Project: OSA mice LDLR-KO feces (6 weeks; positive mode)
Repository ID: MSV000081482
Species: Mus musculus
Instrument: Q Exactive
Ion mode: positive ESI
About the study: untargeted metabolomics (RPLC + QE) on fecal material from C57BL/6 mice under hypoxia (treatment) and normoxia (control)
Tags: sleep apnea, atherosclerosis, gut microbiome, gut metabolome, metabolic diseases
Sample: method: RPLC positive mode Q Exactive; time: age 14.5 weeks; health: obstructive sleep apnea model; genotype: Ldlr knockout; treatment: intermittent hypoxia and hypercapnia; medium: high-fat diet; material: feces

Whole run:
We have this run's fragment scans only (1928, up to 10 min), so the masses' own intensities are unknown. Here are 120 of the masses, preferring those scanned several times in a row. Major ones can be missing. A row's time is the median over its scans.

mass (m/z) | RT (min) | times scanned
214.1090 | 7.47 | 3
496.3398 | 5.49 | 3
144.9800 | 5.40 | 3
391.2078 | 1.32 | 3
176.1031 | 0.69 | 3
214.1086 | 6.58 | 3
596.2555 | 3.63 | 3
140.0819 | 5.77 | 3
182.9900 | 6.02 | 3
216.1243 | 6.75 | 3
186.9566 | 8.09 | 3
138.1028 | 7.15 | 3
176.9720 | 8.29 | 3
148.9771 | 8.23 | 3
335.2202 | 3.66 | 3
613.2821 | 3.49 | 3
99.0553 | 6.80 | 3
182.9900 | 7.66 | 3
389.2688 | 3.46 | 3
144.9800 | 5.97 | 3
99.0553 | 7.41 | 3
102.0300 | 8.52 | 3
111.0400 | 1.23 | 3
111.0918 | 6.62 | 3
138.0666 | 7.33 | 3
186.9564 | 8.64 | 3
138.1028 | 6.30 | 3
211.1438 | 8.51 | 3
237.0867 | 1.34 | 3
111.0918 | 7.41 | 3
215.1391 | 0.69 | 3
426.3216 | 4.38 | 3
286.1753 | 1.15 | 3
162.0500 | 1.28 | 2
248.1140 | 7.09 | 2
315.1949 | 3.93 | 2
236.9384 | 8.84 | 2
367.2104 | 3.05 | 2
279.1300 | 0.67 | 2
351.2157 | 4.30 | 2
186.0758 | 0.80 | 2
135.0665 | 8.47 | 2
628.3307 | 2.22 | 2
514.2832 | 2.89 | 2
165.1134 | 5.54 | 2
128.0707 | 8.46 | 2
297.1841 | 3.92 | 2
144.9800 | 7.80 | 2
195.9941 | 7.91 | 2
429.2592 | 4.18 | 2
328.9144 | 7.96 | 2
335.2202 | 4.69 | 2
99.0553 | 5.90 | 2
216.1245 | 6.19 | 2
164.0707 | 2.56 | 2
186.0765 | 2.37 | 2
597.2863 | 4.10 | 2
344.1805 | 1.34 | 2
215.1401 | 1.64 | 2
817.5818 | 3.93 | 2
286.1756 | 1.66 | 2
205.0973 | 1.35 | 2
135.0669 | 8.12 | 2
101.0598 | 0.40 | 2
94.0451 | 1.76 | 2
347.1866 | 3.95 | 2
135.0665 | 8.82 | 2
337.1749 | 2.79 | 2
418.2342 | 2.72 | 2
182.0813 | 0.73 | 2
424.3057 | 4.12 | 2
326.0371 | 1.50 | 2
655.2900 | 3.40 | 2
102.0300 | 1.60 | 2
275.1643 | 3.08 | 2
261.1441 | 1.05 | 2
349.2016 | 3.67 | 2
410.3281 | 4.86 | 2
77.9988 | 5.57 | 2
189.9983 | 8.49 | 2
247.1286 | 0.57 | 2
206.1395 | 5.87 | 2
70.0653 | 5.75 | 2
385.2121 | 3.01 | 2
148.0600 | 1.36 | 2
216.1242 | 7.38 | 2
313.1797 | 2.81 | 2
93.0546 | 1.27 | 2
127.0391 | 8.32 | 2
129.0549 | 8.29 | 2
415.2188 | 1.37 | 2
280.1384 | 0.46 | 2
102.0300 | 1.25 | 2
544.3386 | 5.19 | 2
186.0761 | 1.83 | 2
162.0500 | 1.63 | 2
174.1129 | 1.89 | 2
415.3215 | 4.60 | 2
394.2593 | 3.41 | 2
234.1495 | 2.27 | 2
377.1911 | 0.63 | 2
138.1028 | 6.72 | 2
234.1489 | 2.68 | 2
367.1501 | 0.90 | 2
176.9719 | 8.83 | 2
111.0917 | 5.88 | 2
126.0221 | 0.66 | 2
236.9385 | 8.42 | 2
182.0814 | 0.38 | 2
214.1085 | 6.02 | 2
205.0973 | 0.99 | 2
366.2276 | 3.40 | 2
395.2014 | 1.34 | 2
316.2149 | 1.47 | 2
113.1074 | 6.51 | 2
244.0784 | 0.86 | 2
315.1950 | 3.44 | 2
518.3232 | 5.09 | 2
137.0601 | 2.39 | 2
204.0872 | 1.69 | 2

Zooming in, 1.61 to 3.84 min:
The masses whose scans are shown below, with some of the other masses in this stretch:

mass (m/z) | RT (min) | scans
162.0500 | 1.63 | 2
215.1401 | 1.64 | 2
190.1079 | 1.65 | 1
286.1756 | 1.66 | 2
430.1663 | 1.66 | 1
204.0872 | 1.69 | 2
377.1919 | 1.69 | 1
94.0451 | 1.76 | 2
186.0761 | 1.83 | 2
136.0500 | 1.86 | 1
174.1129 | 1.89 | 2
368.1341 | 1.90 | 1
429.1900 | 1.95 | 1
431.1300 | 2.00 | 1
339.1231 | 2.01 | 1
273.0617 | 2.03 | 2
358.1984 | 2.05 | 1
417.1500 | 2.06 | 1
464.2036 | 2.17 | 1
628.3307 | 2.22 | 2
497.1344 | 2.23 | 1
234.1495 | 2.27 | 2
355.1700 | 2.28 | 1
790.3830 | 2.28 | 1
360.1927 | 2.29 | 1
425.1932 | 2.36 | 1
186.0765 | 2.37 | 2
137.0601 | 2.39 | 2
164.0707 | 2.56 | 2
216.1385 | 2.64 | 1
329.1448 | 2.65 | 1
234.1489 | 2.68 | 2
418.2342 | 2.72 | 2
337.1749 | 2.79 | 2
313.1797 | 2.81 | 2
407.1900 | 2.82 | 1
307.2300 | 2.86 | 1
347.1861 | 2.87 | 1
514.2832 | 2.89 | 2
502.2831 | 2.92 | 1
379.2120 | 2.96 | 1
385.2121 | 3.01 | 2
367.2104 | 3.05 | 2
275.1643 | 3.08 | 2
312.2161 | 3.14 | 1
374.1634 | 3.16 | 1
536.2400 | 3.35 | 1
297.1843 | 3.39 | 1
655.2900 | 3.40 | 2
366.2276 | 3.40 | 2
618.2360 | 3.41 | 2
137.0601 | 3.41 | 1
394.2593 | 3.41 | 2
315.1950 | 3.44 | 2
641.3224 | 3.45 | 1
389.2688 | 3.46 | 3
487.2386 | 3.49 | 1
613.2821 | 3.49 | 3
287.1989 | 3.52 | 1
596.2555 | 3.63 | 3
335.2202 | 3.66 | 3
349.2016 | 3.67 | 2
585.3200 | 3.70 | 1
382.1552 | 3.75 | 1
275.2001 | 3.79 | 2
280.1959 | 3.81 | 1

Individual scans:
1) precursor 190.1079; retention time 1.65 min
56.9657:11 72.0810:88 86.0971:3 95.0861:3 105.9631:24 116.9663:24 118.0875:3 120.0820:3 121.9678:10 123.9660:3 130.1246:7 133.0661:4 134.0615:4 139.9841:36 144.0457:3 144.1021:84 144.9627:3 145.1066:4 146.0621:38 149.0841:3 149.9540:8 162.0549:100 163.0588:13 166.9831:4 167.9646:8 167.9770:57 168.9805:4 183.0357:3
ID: The ion is C8H16NO4+. Much of the strong signal is not assigned to this ion.

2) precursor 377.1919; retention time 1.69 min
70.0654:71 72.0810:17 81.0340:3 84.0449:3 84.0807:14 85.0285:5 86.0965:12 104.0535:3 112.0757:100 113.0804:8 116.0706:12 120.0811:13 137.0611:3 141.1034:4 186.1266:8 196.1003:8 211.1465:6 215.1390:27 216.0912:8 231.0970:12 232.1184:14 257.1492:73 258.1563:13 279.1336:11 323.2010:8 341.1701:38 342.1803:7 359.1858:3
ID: Best ion formula, uncertain: C16H29N2O8+. This scan alone may not settle the call. (p = 0.71).
Fragment ions: 70.0654 C4H8N+; 72.0810 C4H10N+; 84.0807 C5H10N+; 85.0285 C4H5O2+; 86.0965 C5H12N+; 112.0757 C6H10NO+; 116.0706 C5H10NO2+; 120.0811 C8H10N+; 186.1266 C13H16N+; 215.1390 C10H19N2O3+; 231.0970 C9H15N2O5+; 232.1184 C10H18NO5+; 257.1492 C12H21N2O4+; 279.1336 C14H19N2O4+; 341.1701 C16H25N2O6+ (2 H2O lost)

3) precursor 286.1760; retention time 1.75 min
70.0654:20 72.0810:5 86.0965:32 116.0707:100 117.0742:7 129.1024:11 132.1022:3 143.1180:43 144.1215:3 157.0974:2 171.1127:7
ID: [M+H]+ of C13H23N3O4; a weak lead is Ala-Val-Pro, CC(N)C(=O)NC(C(=O)N1CCCC1C(=O)O)C(C)C or something close to it. (p = 0.51). Likely class: Carboxylic acids and derivatives.
Fragment ions: 70.0654 C4H8N+; 72.0810 C4H10N+; 86.0965 C5H12N+; 116.0707 C5H10NO2+; 129.1024 C6H13N2O+; 143.1180 C7H15N2O+; 171.1127 C8H15N2O2+

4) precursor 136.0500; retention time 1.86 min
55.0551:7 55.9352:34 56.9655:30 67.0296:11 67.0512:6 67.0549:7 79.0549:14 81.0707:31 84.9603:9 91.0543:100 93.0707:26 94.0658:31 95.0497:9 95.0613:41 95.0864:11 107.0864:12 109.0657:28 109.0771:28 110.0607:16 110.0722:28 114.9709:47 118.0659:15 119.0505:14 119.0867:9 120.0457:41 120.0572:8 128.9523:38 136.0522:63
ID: Low-mass fragments fit 91.0543 C7H7+, 81.0707 C6H9+, 67.0549 C5H7+, 67.0296 C3H3N2+. Commonly read as 91.0543 (benzyl or tropylium), though other structures fit. No confident formula. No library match.

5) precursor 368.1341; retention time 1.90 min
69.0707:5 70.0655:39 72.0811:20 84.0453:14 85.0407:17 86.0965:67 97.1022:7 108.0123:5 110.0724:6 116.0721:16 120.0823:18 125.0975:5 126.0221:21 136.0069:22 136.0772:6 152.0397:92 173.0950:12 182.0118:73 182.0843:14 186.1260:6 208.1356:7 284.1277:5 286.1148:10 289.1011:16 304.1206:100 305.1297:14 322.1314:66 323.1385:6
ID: Low-mass fragments fit 97.1022 C7H13+, 86.0965 C5H12N+, 85.0407 C3H5N2O+, 84.0453 C4H6NO+, 72.0811 C4H10N+, 70.0655 C4H8N+. Commonly read as 86.0965 (leucine or isoleucine immonium), 70.0655 (proline immonium), though other structures fit. No confident formula. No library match.

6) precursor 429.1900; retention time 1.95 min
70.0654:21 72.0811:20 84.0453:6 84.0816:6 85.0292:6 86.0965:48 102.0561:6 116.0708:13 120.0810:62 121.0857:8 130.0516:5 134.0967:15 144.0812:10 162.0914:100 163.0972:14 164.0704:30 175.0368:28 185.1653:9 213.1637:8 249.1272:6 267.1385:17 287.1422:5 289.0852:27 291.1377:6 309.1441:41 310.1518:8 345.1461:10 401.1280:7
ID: Losses from the precursor: C6H10O5 to 267.1385. Low-mass fragments fit 144.0812 C10H10N+, 134.0967 C9H12N+, 120.0810 C8H10N+, 116.0708 C5H10NO2+, 86.0965 C5H12N+, 85.0292 C4H5O2+, 84.0816 C5H10N+, 84.0453 C4H6NO+, 72.0811 C4H10N+, 70.0654 C4H8N+. Commonly read as 120.0810 (phenylalanine immonium), 86.0965 (leucine or isoleucine immonium), 70.0654 (proline immonium), though other structures fit. No confident formula. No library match.

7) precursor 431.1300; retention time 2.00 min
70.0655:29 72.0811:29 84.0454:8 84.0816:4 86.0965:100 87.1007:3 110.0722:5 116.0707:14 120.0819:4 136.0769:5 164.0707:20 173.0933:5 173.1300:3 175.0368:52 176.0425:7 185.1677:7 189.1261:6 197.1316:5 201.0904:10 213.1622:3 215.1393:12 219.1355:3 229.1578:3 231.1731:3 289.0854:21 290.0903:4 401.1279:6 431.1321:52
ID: Low-mass fragments fit 116.0707 C5H10NO2+, 86.0965 C5H12N+, 84.0454 C4H6NO+, 72.0811 C4H10N+, 70.0655 C4H8N+. Commonly read as 86.0965 (leucine or isoleucine immonium), 70.0655 (proline immonium), though other structures fit. No confident formula. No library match.

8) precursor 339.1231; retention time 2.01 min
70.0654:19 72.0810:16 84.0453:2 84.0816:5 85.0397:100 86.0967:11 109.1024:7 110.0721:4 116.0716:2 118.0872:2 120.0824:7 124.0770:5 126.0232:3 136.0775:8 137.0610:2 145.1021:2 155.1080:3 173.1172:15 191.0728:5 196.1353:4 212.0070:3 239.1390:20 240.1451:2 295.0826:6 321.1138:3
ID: Low-mass fragments fit 86.0967 C5H12N+, 85.0397 C3H5N2O+, 84.0816 C5H10N+, 72.0810 C4H10N+, 70.0654 C4H8N+. Commonly read as 70.0654 (proline immonium), though other structures fit. No confident formula. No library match.

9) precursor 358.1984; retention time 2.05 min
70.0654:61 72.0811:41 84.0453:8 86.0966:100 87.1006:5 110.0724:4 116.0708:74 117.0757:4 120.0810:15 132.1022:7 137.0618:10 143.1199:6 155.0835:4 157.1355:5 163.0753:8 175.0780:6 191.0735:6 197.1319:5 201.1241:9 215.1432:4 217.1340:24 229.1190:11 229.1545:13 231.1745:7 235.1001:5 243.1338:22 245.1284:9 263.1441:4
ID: Losses from the precursor: C5H7NO3 to 229.1545. Low-mass fragments fit 120.0810 C8H10N+, 116.0708 C5H10NO2+, 86.0966 C5H12N+, 84.0453 C4H6NO+, 72.0811 C4H10N+, 70.0654 C4H8N+. Commonly read as 120.0810 (phenylalanine immonium), 86.0966 (leucine or isoleucine immonium), 70.0654 (proline immonium), though other structures fit. No confident formula. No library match.

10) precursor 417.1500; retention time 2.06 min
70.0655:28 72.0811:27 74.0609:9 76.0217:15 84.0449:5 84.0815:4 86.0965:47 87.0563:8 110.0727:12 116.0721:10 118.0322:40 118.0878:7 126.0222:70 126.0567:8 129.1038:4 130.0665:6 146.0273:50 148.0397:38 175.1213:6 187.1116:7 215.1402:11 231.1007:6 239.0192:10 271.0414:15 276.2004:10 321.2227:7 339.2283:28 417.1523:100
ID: Low-mass fragments fit 87.0563 C3H7N2O+, 86.0965 C5H12N+, 84.0815 C5H10N+, 84.0449 C4H6NO+, 74.0609 C3H8NO+, 72.0811 C4H10N+, 70.0655 C4H8N+. Commonly read as 86.0965 (leucine or isoleucine immonium), 70.0655 (proline immonium), though other structures fit. No confident formula. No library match.

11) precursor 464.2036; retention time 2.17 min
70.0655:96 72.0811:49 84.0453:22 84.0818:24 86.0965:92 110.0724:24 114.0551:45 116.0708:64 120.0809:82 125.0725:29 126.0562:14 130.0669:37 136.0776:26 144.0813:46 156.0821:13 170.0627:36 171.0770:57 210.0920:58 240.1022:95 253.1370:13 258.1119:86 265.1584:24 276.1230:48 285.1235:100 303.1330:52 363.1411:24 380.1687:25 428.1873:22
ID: Low-mass fragments fit 144.0813 C10H10N+, 120.0809 C8H10N+, 116.0708 C5H10NO2+, 114.0551 C5H8NO2+, 86.0965 C5H12N+, 84.0818 C5H10N+, 84.0453 C4H6NO+, 72.0811 C4H10N+, 70.0655 C4H8N+. Commonly read as 120.0809 (phenylalanine immonium), 86.0965 (leucine or isoleucine immonium), 84.0818 (lysine or pipecolate immonium), though other structures fit. No confident formula. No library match.

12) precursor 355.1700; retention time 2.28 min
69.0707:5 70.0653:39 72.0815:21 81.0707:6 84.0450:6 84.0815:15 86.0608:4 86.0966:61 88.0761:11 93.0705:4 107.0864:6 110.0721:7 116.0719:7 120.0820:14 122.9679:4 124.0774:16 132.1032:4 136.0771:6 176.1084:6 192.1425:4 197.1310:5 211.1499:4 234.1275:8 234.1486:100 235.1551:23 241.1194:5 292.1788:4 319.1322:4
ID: Low-mass fragments fit 107.0864 C8H11+, 88.0761 C4H10NO+, 86.0966 C5H12N+, 84.0815 C5H10N+, 84.0450 C4H6NO+, 81.0707 C6H9+, 72.0815 C4H10N+, 70.0653 C4H8N+, 69.0707 C5H9+. Commonly read as 86.0966 (leucine or isoleucine immonium), 70.0653 (proline immonium), though other structures fit. No confident formula. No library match.

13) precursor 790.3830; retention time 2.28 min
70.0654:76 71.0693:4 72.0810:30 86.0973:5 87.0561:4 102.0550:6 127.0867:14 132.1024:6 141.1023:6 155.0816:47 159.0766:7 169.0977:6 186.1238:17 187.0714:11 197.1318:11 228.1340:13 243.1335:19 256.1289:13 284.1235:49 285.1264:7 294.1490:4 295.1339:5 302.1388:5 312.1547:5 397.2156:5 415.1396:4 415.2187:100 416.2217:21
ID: Low-mass fragments fit 132.1024 C6H14NO2+, 102.0550 C4H8NO2+, 72.0810 C4H10N+, 70.0654 C4H8N+. Commonly read as 70.0654 (proline immonium), though other structures fit. No confident formula. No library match.

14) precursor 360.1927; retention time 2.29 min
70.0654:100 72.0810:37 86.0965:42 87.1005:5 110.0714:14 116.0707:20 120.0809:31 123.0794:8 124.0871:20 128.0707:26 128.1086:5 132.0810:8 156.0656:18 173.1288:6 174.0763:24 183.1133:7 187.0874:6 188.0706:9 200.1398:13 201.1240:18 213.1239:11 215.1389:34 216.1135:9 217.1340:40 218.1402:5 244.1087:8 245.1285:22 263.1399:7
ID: Likely Phe-Pro-Pro, NC(Cc1ccccc1)C(=O)N1CCCC1C(=O)N1CCCC1C(=O)O or a close isomer (C19H25N3O4, [M+H]+). (p = 0.72). Likely class: Polypeptides.
Fragment ions: 70.0654 C4H8N+; 72.0810 C4H10N+; 86.0965 C5H12N+; 110.0714 C5H8N3+; 116.0707 C5H10NO2+; 120.0809 C8H10N+; 124.0871 C6H10N3+; 128.0707 C6H10NO2+; 132.0810 C9H10N+; 156.0656 C7H10NO3+; 173.1288 C8H17N2O2+; 174.0763 C7H12NO4+; 183.1133 C9H15N2O2+; 187.0874 C11H11N2O+; 188.0706 C11H10NO2+; 200.1398 C9H18N3O2+; 201.1240 C9H17N2O3+; 213.1239 C10H17N2O3+; 215.1389 C10H19N2O3+; 216.1135 C12H14N3O+; 217.1340 C13H17N2O+; 244.1087 C13H14N3O2+; 245.1285 C14H17N2O2+; 263.1399 C14H19N2O3+ (C5H7NO lost)

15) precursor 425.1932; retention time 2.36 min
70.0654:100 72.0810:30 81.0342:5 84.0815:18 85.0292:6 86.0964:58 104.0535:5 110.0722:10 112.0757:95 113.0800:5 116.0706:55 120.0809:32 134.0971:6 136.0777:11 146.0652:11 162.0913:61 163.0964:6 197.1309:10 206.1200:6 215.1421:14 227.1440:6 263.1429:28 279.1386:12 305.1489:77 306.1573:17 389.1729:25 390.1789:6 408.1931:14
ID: C20H29N2O8+; most likely C20H28N2O8 as [M+H]+. No structure assigned. This scan alone may not settle the call. (p = 0.72).
Fragment ions: 70.0654 C4H8N+; 72.0810 C4H10N+; 81.0342 C5H5O+; 84.0815 C5H10N+; 85.0292 C4H5O2+; 86.0964 C5H12N+; 112.0757 C6H10NO+; 116.0706 C5H10NO2+; 120.0809 C8H10N+; 134.0971 C9H12N+; 162.0913 C10H12NO+; 215.1421 C15H19O+; 227.1440 C16H19O+; 263.1429 C19H19O+; 279.1386 C19H19O2+; 305.1489 C16H21N2O4+; 306.1573 C16H22N2O4+•; 389.1729 C20H25N2O6+ (2 H2O lost)

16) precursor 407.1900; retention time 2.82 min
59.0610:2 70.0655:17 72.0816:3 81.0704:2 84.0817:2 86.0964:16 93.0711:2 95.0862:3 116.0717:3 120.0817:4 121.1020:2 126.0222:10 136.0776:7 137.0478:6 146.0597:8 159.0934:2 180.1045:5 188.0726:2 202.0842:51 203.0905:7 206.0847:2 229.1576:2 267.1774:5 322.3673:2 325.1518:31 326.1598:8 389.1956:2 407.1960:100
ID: Low-mass fragments fit 120.0817 C8H10N+, 116.0717 C5H10NO2+, 95.0862 C7H11+, 86.0964 C5H12N+, 72.0816 C4H10N+, 70.0655 C4H8N+. Commonly read as 86.0964 (leucine or isoleucine immonium), 70.0655 (proline immonium), though other structures fit. No confident formula. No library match.

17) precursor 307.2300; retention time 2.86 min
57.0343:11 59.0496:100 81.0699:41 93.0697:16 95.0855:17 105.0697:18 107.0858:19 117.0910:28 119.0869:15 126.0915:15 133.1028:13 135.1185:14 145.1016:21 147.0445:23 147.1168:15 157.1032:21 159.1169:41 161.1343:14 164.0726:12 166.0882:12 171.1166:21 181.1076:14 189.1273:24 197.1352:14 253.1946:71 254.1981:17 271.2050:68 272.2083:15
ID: Low-mass fragments fit 107.0858 C8H11+, 105.0697 C8H9+, 95.0855 C7H11+, 93.0697 C7H9+, 81.0699 C6H9+, 59.0496 C3H7O+, 57.0343 C3H5O+. No confident formula. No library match.

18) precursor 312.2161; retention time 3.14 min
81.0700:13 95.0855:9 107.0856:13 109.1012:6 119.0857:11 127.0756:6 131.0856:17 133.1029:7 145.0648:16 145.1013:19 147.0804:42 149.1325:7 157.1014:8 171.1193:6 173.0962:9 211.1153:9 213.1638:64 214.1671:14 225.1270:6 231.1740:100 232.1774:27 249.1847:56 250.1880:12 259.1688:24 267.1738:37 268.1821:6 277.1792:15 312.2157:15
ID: C17H30NO4+; most likely C17H26O4 as [M+NH4]+. No structure assigned. (p = 0.79).
Fragment ions: 81.0700 C6H9+; 95.0855 C7H11+; 107.0856 C8H11+; 109.1012 C8H13+; 119.0857 C9H11+; 127.0756 C7H11O2+; 131.0856 C10H11+; 145.0648 C10H9O+; 145.1013 C11H13+; 147.0804 C10H11O+; 149.1325 C11H17+; 157.1014 C12H13+; 213.1638 C16H21+; 231.1740 C16H23O+; 249.1847 C16H25O2+ (CH5NO2 lost); 259.1688 C17H23O2+ (2 H2O + NH3 lost); 277.1792 C17H25O3+ (H2O + NH3 lost); 312.2157 C17H30NO4+ precursor

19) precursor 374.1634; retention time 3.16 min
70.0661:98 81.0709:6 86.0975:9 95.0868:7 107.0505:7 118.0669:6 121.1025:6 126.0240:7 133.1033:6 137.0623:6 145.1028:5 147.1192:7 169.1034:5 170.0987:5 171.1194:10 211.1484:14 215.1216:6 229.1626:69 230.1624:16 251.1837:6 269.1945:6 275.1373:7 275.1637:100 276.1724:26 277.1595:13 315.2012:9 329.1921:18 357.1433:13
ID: Low-mass fragments fit 86.0975 C5H12N+, 81.0709 C6H9+, 70.0661 C4H8N+. Commonly read as 70.0661 (proline immonium), though other structures fit. No confident formula. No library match.

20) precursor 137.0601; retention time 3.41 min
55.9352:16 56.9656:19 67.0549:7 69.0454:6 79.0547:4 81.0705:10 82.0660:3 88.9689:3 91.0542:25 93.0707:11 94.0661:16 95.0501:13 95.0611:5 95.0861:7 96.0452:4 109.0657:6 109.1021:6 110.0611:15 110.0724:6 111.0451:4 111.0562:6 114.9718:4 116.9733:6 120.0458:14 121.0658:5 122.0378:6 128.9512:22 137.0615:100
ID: Losses from the precursor: CO to 109.0657, C2H2O to 95.0501, CO2 to 93.0707, CH2O2 to 91.0542. Low-mass fragments fit 121.0658 C8H9O+, 111.0451 C6H7O2+, 109.0657 C7H9O+, 96.0452 C5H6NO+, 95.0611 C5H7N2+, 95.0501 C6H7O+, 93.0707 C7H9+, 91.0542 C7H7+, 81.0705 C6H9+, 79.0547 C6H7+, 69.0454 C3H5N2+, 67.0549 C5H7+. Commonly read as 91.0542 (benzyl or tropylium), though other structures fit. No confident formula. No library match.

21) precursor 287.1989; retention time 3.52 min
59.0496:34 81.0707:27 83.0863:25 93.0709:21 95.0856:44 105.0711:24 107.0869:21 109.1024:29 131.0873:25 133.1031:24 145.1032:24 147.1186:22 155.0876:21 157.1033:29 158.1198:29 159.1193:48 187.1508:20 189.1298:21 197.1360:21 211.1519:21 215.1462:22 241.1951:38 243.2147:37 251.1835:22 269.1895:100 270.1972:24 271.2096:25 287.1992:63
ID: The ion is C19H27O2+. This scan alone may not settle the call. Much of the strong signal is not assigned to this ion.

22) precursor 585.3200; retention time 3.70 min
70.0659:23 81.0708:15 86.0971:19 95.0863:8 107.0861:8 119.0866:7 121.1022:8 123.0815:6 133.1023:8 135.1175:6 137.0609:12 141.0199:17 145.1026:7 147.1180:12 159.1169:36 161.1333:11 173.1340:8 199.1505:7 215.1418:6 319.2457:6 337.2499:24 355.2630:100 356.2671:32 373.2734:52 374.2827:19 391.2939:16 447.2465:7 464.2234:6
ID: Low-mass fragments fit 161.1333 C12H17+, 159.1169 C12H15+, 147.1180 C11H15+, 135.1175 C10H15+, 123.0815 C8H11O+, 121.1022 C9H13+, 119.0866 C9H11+, 107.0861 C8H11+, 95.0863 C7H11+, 86.0971 C5H12N+, 81.0708 C6H9+, 70.0659 C4H8N+. Commonly read as 86.0971 (leucine or isoleucine immonium), 70.0659 (proline immonium), though other structures fit. No confident formula. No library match.

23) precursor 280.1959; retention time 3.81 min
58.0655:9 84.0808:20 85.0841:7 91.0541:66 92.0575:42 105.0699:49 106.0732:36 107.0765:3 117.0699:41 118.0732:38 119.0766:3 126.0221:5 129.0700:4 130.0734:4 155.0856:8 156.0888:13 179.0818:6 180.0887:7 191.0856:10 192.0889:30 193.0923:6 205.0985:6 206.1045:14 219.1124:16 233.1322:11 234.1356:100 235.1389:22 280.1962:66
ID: Low-mass fragments fit 58.0655 C3H8N+. No confident formula. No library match.

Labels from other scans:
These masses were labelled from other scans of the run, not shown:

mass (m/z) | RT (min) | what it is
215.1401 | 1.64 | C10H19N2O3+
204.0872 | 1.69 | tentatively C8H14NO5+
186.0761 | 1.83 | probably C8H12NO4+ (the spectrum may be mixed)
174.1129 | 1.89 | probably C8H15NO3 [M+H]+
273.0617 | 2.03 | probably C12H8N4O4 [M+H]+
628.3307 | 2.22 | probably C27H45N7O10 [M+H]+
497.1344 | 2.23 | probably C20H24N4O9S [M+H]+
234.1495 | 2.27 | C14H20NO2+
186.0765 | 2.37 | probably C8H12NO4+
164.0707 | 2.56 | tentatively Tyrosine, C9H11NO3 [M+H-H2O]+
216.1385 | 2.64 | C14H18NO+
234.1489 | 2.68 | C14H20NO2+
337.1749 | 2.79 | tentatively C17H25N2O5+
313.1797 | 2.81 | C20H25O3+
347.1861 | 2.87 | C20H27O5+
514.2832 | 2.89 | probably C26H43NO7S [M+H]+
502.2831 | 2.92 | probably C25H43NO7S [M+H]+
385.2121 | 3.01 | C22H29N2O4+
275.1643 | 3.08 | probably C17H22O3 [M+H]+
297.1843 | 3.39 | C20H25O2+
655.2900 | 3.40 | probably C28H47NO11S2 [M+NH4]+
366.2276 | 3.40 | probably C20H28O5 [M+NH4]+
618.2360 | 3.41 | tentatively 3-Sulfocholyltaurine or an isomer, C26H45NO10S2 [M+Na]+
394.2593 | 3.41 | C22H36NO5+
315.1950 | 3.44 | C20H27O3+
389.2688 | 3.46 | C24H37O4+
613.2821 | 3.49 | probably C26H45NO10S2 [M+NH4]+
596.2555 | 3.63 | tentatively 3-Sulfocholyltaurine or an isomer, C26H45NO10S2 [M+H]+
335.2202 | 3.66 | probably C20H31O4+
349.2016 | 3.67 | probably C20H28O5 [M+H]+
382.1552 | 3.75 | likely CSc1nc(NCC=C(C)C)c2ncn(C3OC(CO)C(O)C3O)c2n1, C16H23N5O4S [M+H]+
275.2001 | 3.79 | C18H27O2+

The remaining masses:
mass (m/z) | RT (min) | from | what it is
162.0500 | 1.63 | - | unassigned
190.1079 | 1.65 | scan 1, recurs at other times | probably C8H16NO4+ (the spectrum may be mixed) (perhaps background, or a peak's tail)
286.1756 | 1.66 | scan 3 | tentatively Ala-Val-Pro or an isomer, C13H23N3O4 [M+H]+
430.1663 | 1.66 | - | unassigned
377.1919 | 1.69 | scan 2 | tentatively C16H29N2O8+
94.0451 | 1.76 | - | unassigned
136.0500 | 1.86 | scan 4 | unassigned
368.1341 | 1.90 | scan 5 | unassigned
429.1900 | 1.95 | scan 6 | unassigned
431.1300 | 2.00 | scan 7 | unassigned
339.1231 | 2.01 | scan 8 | unassigned
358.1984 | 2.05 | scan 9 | unassigned
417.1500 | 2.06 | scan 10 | unassigned
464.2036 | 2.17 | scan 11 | unassigned
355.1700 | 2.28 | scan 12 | unassigned
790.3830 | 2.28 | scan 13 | unassigned
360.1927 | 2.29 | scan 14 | likely Phe-Pro-Pro or an isomer, C19H25N3O4 [M+H]+
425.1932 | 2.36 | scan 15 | probably C20H28N2O8 [M+H]+
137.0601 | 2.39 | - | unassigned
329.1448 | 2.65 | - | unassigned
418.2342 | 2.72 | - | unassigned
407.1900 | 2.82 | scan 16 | unassigned
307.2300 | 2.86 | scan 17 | unassigned
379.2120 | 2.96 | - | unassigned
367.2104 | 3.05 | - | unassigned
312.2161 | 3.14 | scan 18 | probably C17H26O4 [M+NH4]+
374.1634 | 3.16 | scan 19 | unassigned
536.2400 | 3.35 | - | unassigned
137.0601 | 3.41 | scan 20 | unassigned
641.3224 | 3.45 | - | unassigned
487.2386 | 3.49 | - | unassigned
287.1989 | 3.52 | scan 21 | probably C19H27O2+ (the spectrum may be mixed)
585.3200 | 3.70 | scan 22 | unassigned
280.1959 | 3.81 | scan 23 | unassigned